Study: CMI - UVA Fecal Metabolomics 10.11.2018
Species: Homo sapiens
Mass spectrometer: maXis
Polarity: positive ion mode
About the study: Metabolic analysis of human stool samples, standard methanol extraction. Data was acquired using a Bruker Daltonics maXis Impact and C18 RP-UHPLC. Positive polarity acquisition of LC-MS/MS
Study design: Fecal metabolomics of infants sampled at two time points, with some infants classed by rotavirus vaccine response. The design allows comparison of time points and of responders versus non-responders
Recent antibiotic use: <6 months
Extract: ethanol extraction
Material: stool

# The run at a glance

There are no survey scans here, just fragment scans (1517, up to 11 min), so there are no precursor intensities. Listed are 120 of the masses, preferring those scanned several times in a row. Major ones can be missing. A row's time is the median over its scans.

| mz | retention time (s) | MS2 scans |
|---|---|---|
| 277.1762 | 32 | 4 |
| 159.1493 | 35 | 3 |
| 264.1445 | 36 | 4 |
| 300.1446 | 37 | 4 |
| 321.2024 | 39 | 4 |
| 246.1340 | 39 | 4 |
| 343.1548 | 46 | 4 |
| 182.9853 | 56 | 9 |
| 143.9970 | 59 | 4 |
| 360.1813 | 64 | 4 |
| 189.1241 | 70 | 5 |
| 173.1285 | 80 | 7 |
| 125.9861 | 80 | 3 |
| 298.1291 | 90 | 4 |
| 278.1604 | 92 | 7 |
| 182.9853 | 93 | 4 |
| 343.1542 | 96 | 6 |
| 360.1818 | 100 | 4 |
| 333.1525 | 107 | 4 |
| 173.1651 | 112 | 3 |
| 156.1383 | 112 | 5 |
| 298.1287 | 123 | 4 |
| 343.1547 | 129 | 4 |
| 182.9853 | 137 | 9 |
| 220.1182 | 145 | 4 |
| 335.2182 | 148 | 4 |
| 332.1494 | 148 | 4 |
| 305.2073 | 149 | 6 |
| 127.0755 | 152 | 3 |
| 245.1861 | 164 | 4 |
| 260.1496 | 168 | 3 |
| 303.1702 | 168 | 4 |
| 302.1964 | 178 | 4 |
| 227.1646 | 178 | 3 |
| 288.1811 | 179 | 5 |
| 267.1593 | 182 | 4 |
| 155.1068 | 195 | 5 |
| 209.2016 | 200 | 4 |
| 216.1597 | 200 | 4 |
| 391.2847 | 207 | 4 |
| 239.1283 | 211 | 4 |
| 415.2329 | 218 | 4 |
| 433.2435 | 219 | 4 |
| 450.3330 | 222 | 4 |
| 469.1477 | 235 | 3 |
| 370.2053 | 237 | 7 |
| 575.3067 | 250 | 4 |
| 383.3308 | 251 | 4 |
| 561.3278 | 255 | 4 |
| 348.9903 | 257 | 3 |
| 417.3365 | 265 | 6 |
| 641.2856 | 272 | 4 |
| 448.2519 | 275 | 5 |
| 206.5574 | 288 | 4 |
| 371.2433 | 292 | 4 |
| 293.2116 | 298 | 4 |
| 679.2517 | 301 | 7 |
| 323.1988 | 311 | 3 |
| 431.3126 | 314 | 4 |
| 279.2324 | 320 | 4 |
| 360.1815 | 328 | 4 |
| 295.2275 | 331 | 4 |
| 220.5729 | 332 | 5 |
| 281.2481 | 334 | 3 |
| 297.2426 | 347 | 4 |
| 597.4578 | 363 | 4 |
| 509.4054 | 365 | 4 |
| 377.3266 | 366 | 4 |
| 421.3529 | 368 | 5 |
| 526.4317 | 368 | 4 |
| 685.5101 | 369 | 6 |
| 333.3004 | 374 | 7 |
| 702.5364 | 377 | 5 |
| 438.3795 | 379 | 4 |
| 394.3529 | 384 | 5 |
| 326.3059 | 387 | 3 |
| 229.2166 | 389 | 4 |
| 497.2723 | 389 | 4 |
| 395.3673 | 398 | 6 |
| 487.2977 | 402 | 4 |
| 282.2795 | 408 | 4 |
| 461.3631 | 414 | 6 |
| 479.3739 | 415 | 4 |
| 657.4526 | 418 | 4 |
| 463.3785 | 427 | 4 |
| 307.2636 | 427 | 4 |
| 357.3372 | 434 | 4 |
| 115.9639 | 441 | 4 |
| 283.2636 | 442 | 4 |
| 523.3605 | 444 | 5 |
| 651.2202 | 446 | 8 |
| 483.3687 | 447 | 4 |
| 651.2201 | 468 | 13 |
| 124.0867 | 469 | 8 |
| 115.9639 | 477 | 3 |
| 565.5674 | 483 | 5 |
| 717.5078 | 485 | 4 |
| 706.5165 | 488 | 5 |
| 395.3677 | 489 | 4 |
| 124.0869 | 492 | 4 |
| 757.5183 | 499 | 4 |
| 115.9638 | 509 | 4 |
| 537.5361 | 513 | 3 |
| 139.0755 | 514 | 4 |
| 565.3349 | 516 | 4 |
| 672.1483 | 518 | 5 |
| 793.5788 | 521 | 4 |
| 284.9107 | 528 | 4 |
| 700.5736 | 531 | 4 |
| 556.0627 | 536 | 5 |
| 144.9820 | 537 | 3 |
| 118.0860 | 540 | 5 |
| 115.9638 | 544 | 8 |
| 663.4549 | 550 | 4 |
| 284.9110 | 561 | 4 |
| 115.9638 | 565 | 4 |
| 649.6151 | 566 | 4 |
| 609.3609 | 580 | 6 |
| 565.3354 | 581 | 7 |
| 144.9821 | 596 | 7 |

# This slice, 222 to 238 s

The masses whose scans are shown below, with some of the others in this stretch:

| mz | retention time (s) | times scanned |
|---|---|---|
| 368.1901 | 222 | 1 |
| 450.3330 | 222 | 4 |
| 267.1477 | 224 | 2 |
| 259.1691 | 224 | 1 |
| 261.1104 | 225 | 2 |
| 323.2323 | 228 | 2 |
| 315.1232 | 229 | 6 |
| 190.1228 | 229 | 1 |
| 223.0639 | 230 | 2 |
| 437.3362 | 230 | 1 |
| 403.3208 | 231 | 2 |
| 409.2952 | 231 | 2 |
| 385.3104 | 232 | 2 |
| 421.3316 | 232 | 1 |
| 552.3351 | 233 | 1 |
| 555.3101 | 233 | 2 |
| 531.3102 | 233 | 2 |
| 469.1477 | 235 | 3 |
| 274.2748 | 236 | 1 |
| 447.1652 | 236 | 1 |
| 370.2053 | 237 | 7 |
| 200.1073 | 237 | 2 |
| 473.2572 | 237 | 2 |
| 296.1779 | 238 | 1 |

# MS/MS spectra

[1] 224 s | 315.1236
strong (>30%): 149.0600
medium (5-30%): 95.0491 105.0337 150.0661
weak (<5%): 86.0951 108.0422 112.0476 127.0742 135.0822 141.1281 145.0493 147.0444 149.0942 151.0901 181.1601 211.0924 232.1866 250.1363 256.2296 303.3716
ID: [M+H]+ of C18H18O5, probably Diethylene glycol dibenzoate, O=C(OCCOCCOC(=O)c1ccccc1)c1ccccc1.
Peak assignments:
  95.0491 C6H7O+
  105.0337 C7H5O+ benzoyl
  149.0600 C9H9O2+
Ranked candidates for C18H18O5 [M+H]+:
  80% Diethylene glycol dibenzoate, O=C(OCCOCCOC(=O)c1ccccc1)c1ccccc1
  20% none of these

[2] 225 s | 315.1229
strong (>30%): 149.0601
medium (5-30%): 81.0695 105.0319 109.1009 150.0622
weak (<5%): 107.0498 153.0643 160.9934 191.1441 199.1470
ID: [M+H]+ of C18H18O5, probably Diethylene glycol dibenzoate, O=C(OCCOCCOC(=O)c1ccccc1)c1ccccc1. This scan alone may not settle the call.
Peak assignments:
  81.0695 C6H9+
  107.0498 C7H7O+
  109.1009 C8H13+
  149.0601 C9H9O2+
Ranked candidates for C18H18O5 [M+H]+:
  84% Diethylene glycol dibenzoate, O=C(OCCOCCOC(=O)c1ccccc1)c1ccccc1
  16% none of these

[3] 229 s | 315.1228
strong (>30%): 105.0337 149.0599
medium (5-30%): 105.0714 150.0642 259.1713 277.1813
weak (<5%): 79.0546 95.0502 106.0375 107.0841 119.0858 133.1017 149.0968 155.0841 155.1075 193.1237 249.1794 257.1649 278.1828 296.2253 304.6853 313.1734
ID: Tentatively Diethylene glycol dibenzoate, O=C(OCCOCCOC(=O)c1ccccc1)c1ccccc1 or a related isomer (C18H18O5, [M+H]+). This scan alone may not settle the call.
Peak assignments:
  105.0337 C7H5O+
  149.0599 C9H9O2+
Ranked candidates for C18H18O5 [M+H]+:
  46% Diethylene glycol dibenzoate, O=C(OCCOCCOC(=O)c1ccccc1)c1ccccc1
  54% none of these

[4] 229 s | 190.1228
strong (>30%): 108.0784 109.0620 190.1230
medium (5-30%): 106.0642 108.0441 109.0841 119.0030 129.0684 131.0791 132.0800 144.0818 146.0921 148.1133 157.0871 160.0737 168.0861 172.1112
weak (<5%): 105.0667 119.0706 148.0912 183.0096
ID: The ion is C12H16NO+. This scan alone may not settle the call.

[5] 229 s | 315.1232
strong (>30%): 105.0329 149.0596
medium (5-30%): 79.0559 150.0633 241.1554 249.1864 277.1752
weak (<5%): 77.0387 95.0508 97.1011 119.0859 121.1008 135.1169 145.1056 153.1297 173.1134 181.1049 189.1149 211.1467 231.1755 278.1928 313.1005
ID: [M+H]+ of C18H18O5; best candidate, uncertain: Diethylene glycol dibenzoate, O=C(OCCOCCOC(=O)c1ccccc1)c1ccccc1.
Peak assignments:
  77.0387 C6H5+
  105.0329 C7H5O+
  149.0596 C9H9O2+
Ranked candidates for C18H18O5 [M+H]+:
  51% Diethylene glycol dibenzoate, O=C(OCCOCCOC(=O)c1ccccc1)c1ccccc1
  49% none of these

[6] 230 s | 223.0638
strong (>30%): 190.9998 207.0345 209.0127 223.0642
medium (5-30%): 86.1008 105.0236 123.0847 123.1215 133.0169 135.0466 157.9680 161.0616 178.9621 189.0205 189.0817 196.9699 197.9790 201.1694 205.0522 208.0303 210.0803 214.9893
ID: Tentative composition C9H19S3+. This scan alone may not settle the call. Much of the strong signal is not assigned to this ion.

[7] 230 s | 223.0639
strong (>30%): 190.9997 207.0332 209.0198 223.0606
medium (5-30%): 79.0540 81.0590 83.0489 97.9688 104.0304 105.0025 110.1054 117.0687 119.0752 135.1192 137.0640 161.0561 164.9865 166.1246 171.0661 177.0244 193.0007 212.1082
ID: Precursor loses C3H2O3 to 137.0640. Low-mass fragments fit 83.0489 C5H7O+, 79.0540 C6H7+. Formula: undetermined. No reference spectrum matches.

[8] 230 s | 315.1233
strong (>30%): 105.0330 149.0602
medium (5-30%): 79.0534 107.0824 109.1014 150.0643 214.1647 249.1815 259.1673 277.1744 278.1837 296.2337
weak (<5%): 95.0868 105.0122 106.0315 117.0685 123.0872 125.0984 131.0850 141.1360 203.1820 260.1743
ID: [M+H]+ of C18H18O5; best candidate, uncertain: Diethylene glycol dibenzoate, O=C(OCCOCCOC(=O)c1ccccc1)c1ccccc1.
Peak assignments:
  79.0534 C6H7+
  105.0330 C7H5O+
  109.1014 C8H13+
  149.0602 C9H9O2+
Ranked candidates for C18H18O5 [M+H]+:
  51% Diethylene glycol dibenzoate, O=C(OCCOCCOC(=O)c1ccccc1)c1ccccc1
  49% none of these

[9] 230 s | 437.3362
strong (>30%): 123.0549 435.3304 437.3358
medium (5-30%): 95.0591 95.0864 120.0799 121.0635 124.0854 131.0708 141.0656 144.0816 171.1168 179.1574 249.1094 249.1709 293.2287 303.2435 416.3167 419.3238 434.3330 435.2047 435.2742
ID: Low-mass fragments fit 171.1168 C13H15+, 141.0656 C6H9N2O2+, 123.0549 C6H7N2O+. Formula: undetermined. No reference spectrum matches.

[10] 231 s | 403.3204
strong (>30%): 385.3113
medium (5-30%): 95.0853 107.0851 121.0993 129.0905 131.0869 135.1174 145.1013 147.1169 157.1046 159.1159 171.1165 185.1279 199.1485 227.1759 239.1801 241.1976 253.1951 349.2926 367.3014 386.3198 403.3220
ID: The ion is C26H43O3+. This scan alone may not settle the call.

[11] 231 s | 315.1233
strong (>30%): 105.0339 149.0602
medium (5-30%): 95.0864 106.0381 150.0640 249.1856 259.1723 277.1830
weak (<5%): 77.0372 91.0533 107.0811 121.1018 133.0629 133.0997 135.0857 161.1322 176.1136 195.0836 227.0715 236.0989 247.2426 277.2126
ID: C18H19O5+; most likely C18H18O5 as [M+H]+. No structure assigned. This scan alone may not settle the call.
Peak assignments:
  95.0864 C7H11+
  105.0339 C7H5O+
  149.0602 C9H9O2+
Ranked candidates for C18H18O5 [M+H]+:
  39% Diethylene glycol dibenzoate, O=C(OCCOCCOC(=O)c1ccccc1)c1ccccc1
  61% none of these

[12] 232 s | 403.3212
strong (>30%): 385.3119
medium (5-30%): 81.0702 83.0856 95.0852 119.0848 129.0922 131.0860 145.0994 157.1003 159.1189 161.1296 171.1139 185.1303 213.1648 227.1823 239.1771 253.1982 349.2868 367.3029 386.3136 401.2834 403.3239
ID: The ion is C26H43O3+. This scan alone may not settle the call.

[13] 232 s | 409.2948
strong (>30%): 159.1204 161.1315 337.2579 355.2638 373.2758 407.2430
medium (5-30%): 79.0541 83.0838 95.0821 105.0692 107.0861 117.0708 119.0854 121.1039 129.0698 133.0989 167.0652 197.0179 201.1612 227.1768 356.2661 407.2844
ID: The ion is C24H41O5+. Much of the strong signal is not assigned to this ion.

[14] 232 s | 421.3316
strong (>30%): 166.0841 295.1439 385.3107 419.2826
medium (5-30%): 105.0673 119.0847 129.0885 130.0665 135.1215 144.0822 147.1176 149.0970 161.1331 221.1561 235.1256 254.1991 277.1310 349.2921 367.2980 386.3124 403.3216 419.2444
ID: The ion is C26H45O4+.

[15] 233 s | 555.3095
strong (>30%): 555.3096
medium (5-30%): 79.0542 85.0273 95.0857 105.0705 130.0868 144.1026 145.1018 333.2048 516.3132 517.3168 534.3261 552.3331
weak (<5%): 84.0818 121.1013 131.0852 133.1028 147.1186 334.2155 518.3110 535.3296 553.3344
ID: Low-mass fragments fit 131.0852 C10H11+, 121.1013 C9H13+, 95.0857 C7H11+, 79.0542 C6H7+. Formula: undetermined. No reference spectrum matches.

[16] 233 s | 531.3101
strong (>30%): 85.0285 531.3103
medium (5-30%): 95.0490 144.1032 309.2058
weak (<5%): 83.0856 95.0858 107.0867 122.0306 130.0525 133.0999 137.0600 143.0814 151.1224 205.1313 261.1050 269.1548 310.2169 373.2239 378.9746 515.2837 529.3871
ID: Low-mass fragments fit 143.0814 C6H11N2O2+, 137.0600 C8H9O2+, 95.0858 C7H11+, 95.0490 C6H7O+, 85.0285 C4H5O2+, 83.0856 C6H11+. Formula: undetermined. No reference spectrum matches.

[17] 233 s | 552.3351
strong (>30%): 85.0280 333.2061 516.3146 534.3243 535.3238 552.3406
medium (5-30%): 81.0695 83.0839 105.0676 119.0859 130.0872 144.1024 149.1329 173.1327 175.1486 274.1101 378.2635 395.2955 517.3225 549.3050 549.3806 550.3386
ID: Tentative composition C30H50NO6S+. This scan alone may not settle the call.
Peak assignments:
  81.0695 C6H9+
  85.0280 C4H5O2+
  119.0859 C9H11+
  130.0872 C6H12NO2+
  144.1024 C7H14NO2+
  149.1329 C11H17+
  173.1327 C13H17+
  175.1486 C13H19+
  274.1101 C12H20NO4S+
  333.2061 C20H29O4+
  378.2635 C22H36NO4+
  395.2955 C27H39O2+
  516.3146 C30H46NO4S+ (loss of 2 H2O)
  517.3225 C30H47NO4S+•
  534.3243 C30H48NO5S+ (loss of H2O)

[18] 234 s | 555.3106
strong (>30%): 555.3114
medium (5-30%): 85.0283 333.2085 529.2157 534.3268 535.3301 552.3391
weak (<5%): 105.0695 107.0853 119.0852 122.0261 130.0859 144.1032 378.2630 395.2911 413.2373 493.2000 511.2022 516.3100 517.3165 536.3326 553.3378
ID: Low-mass fragments fit 130.0859 C6H12NO2+, 119.0852 C9H11+, 107.0853 C8H11+, 105.0695 C8H9+, 85.0283 C4H5O2+. Formula: undetermined. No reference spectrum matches.

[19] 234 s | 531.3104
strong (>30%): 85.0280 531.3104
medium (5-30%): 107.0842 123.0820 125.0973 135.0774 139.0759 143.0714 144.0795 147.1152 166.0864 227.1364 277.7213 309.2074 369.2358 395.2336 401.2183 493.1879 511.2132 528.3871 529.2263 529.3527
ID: Low-mass fragments fit 166.0864 C9H12NO2+, 85.0280 C4H5O2+. Formula: undetermined. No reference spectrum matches.

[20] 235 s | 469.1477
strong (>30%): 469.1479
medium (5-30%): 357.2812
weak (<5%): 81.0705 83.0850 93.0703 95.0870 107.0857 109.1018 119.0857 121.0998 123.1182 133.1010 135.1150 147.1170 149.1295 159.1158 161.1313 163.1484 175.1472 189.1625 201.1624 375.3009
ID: The ion is C23H26NaO9+. Another ion of the same compound would help confirm this.

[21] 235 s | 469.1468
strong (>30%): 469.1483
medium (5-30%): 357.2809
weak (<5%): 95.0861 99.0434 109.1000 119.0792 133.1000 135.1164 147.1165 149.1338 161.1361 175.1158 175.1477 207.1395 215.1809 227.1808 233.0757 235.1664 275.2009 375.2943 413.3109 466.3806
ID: Tentative composition C23H26NaO9+. Another ion of the same compound would help confirm this.

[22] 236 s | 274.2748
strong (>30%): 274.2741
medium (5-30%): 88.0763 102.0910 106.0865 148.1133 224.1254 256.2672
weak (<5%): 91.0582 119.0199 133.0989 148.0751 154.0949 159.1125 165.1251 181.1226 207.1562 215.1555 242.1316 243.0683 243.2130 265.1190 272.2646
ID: Tentative composition C16H36NO2+.

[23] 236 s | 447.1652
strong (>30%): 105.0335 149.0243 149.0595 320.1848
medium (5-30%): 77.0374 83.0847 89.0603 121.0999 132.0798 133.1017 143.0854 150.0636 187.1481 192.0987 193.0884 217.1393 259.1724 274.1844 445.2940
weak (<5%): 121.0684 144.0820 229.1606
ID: Tentative composition C23H27O9+.
Peak assignments:
  83.0847 C6H11+
  89.0603 C4H9O2+
  105.0335 C7H5O+
  133.1017 C10H13+
  143.0854 C11H11+
  149.0595 C9H9O2+
  187.1481 C14H19+

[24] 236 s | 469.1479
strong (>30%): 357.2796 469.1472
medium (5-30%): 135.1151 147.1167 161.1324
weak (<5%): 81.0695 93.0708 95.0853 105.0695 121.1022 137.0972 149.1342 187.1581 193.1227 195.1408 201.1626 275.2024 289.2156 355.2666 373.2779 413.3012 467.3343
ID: Tentative composition C23H26NaO9+. Another ion of the same compound would help confirm this.

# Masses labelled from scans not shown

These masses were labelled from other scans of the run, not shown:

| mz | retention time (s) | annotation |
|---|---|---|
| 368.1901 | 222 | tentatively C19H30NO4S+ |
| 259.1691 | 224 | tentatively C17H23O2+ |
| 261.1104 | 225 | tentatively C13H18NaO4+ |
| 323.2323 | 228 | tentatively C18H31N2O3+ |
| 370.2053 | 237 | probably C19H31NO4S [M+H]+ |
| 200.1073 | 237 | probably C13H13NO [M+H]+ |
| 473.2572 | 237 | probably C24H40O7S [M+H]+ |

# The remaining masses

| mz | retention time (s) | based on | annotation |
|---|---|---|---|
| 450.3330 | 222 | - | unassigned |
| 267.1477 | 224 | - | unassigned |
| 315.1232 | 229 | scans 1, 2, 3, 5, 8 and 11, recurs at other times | likely Diethylene glycol dibenzoate, C18H18O5 [M+H]+, usually a lab contaminant (perhaps background, or a peak's tail) |
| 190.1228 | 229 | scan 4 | probably C12H16NO+ |
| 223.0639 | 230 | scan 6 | tentatively C9H19S3+ (the spectrum may be mixed) |
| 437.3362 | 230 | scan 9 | unassigned |
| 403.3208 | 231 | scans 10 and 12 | probably C26H43O3+ |
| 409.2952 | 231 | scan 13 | probably C24H41O5+ (the spectrum may be mixed) |
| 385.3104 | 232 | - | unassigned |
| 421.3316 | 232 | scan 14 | probably C26H45O4+ |
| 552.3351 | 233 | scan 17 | tentatively C30H50NO6S+ |
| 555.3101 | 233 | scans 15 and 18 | unassigned |
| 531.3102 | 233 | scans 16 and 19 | unassigned |
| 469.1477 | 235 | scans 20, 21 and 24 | probably C23H26NaO9+ |
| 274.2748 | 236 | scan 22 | tentatively C16H36NO2+ |
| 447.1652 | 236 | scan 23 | tentatively C23H27O9+ |
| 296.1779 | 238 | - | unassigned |